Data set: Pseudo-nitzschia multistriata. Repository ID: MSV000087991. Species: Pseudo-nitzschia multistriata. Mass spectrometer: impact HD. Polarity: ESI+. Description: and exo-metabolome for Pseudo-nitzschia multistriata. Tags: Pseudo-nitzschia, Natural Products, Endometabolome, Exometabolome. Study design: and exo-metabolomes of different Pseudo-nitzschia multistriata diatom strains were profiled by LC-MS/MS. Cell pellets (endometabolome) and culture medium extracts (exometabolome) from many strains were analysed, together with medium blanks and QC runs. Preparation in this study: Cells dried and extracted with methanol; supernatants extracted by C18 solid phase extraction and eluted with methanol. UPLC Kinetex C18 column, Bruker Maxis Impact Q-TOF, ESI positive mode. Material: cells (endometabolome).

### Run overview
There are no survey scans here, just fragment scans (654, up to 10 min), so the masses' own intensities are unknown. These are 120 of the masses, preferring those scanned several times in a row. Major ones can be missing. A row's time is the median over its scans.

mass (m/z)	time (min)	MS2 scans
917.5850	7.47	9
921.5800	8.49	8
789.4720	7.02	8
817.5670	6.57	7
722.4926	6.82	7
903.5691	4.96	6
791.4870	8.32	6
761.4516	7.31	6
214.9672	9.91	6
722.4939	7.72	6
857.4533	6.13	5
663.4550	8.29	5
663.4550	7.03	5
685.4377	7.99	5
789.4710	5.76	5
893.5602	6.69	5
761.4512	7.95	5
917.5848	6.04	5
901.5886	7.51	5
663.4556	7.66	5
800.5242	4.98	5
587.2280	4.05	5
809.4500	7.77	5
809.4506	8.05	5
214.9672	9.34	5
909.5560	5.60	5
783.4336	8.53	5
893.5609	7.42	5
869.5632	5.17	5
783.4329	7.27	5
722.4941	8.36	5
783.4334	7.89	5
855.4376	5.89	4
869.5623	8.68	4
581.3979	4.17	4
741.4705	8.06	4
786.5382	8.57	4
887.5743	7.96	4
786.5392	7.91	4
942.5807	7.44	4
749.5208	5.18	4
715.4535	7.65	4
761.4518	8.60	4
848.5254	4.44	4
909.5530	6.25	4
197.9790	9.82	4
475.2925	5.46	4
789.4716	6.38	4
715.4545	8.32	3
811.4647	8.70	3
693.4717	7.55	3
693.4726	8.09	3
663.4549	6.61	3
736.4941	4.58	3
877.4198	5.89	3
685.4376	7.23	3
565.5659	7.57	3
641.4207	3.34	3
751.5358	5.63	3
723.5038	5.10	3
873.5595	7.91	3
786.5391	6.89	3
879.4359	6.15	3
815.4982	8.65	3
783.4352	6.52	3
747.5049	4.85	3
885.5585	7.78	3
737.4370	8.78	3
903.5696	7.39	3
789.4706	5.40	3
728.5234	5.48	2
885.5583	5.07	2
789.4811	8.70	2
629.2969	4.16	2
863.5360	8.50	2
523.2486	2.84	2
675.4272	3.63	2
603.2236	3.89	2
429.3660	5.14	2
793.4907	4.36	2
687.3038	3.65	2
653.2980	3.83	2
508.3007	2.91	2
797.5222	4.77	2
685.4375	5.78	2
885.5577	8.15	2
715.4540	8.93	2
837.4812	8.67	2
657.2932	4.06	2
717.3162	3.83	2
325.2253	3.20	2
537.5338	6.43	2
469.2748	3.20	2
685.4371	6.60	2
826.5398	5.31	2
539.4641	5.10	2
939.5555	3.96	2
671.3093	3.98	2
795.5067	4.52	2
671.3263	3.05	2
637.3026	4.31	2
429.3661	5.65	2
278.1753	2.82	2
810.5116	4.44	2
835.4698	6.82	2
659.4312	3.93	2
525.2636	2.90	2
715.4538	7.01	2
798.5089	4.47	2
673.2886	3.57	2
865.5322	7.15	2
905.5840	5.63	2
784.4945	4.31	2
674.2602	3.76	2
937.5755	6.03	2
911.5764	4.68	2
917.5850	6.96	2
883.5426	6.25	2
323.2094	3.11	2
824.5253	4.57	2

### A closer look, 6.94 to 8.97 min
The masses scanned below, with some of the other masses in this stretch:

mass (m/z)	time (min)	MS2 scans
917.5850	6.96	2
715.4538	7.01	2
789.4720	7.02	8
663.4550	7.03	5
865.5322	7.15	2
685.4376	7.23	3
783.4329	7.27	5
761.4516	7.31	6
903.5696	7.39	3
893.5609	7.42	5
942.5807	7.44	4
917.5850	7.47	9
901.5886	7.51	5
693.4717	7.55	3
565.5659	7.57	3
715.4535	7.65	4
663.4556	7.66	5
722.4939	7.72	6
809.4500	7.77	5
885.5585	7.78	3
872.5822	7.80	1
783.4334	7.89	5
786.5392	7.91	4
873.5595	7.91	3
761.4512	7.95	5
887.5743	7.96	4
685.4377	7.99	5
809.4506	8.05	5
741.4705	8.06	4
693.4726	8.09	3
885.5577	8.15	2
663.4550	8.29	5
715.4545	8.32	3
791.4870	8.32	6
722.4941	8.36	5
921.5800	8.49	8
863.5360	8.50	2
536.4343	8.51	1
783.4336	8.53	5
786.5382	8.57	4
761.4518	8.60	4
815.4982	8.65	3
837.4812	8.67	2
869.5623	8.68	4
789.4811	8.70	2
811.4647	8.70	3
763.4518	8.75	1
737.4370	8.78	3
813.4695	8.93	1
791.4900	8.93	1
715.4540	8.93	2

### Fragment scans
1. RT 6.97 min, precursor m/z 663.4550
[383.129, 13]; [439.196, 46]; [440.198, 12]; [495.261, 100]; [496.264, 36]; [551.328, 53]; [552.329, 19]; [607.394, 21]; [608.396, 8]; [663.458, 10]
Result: The ion is C42H64O4P+. This scan alone may not settle the call.

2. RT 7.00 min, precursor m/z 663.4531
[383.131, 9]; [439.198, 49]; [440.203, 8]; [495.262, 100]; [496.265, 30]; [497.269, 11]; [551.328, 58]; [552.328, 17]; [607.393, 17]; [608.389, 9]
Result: Best ion formula, uncertain: C42H64O4P+. This scan alone may not settle the call.

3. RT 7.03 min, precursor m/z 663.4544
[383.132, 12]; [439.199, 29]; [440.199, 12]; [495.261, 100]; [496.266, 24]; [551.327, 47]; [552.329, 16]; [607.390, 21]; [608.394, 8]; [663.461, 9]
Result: The ion is C42H64O4P+. This scan alone may not settle the call.

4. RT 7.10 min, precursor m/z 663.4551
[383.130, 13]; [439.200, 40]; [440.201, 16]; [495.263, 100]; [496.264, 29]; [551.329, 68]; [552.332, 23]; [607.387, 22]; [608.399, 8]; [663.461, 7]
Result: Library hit: Tris(2,4-di-tert-butylphenyl)phosphate; C42H63O4P; [M+H]+; CC(C)(C)c1ccc(OP(=O)(Oc2ccc(C(C)(C)C)cc2C(C)(C)C)Oc2ccc(C(C)(C)C)cc2C(C)(C)C)c(C(C)(C)C)c1.
Peak assignments:
- 551.329 C34H48O4P+
- 663.461 C42H64O4P+ (precursor)

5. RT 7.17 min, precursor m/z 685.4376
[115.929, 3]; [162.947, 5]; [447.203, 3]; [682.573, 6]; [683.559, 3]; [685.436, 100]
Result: The ion is C42H63NaO4P+. This ion alone may not settle the call.

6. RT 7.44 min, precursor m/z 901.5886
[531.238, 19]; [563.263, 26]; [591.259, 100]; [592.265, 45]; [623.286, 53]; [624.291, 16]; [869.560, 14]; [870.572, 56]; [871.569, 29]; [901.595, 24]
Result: Losses from the precursor: CH4O to 869.560. Formula: undetermined. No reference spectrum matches.

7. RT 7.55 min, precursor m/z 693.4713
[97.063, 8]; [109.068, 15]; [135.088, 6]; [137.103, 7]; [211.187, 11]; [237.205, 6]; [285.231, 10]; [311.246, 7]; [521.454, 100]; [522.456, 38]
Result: Best ion formula, uncertain: C36H70O10P+.

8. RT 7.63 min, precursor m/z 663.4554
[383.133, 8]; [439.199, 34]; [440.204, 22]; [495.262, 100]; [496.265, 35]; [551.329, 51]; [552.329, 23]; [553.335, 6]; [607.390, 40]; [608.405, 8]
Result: The ion is C42H64O4P+. This scan alone may not settle the call.

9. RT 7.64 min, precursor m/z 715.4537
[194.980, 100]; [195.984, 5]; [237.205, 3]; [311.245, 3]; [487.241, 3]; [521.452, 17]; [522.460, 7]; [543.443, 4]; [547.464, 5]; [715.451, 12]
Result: Best ion formula, uncertain: C36H69NaO10P+. This ion alone may not settle the call.

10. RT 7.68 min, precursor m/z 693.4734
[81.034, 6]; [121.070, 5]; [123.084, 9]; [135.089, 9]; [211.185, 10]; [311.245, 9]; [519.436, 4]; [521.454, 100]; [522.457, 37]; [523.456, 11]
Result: Best ion formula, uncertain: C36H70O10P+.

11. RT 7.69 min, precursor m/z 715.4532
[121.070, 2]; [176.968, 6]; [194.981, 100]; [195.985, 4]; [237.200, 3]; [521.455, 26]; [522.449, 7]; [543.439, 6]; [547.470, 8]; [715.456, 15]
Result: Best ion formula, uncertain: C36H69NaO10P+. This ion alone may not settle the call.

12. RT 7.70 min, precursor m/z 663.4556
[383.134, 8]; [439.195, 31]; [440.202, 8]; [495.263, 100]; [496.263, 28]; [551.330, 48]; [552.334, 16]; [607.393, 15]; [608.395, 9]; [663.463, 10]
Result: The ion is C42H64O4P+. This scan alone may not settle the call.

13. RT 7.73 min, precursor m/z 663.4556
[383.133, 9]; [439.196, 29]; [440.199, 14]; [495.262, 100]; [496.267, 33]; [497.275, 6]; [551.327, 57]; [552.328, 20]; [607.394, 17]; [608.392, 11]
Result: The ion is C42H64O4P+. This scan alone may not settle the call.

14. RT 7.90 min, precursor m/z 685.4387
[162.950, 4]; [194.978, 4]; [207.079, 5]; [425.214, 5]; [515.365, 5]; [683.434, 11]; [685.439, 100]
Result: The ion is C42H63NaO4P+. This ion alone may not settle the call.

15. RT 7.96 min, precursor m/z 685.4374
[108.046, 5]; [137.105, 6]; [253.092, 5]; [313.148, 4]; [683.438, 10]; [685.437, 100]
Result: The ion is C42H63NaO4P+. This ion alone may not settle the call.

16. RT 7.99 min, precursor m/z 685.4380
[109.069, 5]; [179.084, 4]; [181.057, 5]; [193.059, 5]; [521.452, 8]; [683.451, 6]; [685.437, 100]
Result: The ion is C42H63NaO4P+. This ion alone may not settle the call.

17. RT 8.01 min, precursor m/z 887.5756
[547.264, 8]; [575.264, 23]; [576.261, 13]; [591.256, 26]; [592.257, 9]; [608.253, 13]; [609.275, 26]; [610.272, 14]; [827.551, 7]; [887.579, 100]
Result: Losses from the precursor: C2H4O2 to 827.551. Formula: undetermined. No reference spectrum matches.

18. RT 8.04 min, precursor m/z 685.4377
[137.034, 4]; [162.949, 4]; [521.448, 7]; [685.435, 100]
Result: The ion is C42H63NaO4P+. This ion alone may not settle the call.

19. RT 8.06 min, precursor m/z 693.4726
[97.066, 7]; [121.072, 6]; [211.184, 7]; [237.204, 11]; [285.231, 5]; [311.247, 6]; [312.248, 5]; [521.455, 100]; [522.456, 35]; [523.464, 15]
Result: Best ion formula, uncertain: C36H70O10P+.
Peak assignments:
- 521.455 C33H61O4+

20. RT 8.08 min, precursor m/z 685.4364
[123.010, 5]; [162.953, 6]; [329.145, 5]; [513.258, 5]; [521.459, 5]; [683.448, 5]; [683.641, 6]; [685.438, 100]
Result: The ion is C42H63NaO4P+. This ion alone may not settle the call.

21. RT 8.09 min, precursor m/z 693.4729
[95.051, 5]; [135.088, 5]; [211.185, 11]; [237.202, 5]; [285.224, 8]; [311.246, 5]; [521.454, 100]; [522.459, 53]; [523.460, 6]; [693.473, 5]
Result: Best ion formula, uncertain: C36H70O10P+.

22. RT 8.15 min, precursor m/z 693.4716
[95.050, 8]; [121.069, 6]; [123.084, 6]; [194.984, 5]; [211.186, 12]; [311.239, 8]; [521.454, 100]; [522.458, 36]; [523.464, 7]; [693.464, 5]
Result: Best ion formula, uncertain: C36H70O10P+.

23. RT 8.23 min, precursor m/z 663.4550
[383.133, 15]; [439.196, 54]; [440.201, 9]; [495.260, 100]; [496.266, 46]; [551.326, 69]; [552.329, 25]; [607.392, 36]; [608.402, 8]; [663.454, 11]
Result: The ion is C42H64O4P+. This scan alone may not settle the call. Much of the strong signal is not assigned to this ion.

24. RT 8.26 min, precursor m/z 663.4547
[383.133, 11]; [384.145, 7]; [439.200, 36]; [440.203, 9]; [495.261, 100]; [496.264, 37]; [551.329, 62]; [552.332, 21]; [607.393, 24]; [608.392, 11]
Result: The ion is C42H64O4P+. This scan alone may not settle the call. Much of the strong signal is not assigned to this ion.

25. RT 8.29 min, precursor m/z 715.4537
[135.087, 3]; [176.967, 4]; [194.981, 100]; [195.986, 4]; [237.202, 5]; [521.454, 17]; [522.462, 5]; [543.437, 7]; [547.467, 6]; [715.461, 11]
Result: Best ion formula, uncertain: C36H69NaO10P+. This ion alone may not settle the call.

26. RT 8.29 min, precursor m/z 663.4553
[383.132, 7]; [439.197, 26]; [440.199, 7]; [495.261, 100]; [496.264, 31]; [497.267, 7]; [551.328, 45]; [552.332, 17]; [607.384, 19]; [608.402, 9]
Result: The ion is C42H64O4P+. This scan alone may not settle the call.

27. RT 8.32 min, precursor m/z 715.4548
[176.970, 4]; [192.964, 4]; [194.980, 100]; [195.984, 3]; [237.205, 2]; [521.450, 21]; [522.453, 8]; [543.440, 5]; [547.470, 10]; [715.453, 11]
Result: Best ion formula, uncertain: C36H69NaO10P+. This ion alone may not settle the call.

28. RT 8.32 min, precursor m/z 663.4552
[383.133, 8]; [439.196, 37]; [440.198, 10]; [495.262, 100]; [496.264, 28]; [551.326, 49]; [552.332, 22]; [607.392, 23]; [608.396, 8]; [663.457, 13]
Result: The ion is C42H64O4P+. This scan alone may not settle the call.

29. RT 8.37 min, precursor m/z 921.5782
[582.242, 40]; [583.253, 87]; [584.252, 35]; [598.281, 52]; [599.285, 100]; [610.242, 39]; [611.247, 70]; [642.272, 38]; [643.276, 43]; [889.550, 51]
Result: Losses from the precursor: CH4O to 889.550. Formula: undetermined. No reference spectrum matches.

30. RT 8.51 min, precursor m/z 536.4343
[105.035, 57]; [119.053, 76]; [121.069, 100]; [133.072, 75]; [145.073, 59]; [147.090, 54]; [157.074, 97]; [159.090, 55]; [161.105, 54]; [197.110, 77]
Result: Formula: undetermined. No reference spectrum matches.

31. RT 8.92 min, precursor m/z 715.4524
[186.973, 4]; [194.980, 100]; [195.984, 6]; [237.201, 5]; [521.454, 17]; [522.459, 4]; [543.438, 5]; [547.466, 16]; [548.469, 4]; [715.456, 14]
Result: Best ion formula, uncertain: C36H69NaO10P+. This ion alone may not settle the call.

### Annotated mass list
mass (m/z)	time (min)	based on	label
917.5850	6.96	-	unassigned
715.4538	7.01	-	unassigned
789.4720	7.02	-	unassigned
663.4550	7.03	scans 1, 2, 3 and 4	putatively Tris(2,4-di-tert-butylphenyl)phosphate, C42H63O4P [M+H]+, usually a lab contaminant
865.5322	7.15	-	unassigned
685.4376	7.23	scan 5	probably C42H63NaO4P+
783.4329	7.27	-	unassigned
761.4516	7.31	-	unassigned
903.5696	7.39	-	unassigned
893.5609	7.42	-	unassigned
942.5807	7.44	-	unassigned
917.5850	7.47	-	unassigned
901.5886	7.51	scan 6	unassigned
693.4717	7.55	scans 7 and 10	tentatively C36H70O10P+
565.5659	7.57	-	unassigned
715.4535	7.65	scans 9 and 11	tentatively C36H69NaO10P+
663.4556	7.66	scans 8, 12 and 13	probably C42H64O4P+
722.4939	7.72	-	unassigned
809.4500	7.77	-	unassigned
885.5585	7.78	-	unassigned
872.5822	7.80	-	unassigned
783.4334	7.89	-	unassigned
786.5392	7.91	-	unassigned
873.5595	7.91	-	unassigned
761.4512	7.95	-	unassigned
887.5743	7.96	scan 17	unassigned
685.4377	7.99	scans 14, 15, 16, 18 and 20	probably C42H63NaO4P+
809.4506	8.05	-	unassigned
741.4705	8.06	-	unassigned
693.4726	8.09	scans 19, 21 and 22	tentatively C36H70O10P+
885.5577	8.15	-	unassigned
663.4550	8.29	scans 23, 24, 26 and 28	probably C42H64O4P+ (the spectrum may be mixed)
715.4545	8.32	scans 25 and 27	tentatively C36H69NaO10P+
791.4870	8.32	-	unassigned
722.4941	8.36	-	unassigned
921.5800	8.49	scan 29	unassigned
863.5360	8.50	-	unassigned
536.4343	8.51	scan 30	unassigned
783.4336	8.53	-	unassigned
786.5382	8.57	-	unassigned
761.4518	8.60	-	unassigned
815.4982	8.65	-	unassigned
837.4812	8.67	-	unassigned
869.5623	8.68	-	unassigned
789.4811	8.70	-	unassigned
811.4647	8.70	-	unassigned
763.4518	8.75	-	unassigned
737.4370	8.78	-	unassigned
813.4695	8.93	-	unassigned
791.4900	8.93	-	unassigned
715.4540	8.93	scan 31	tentatively C36H69NaO10P+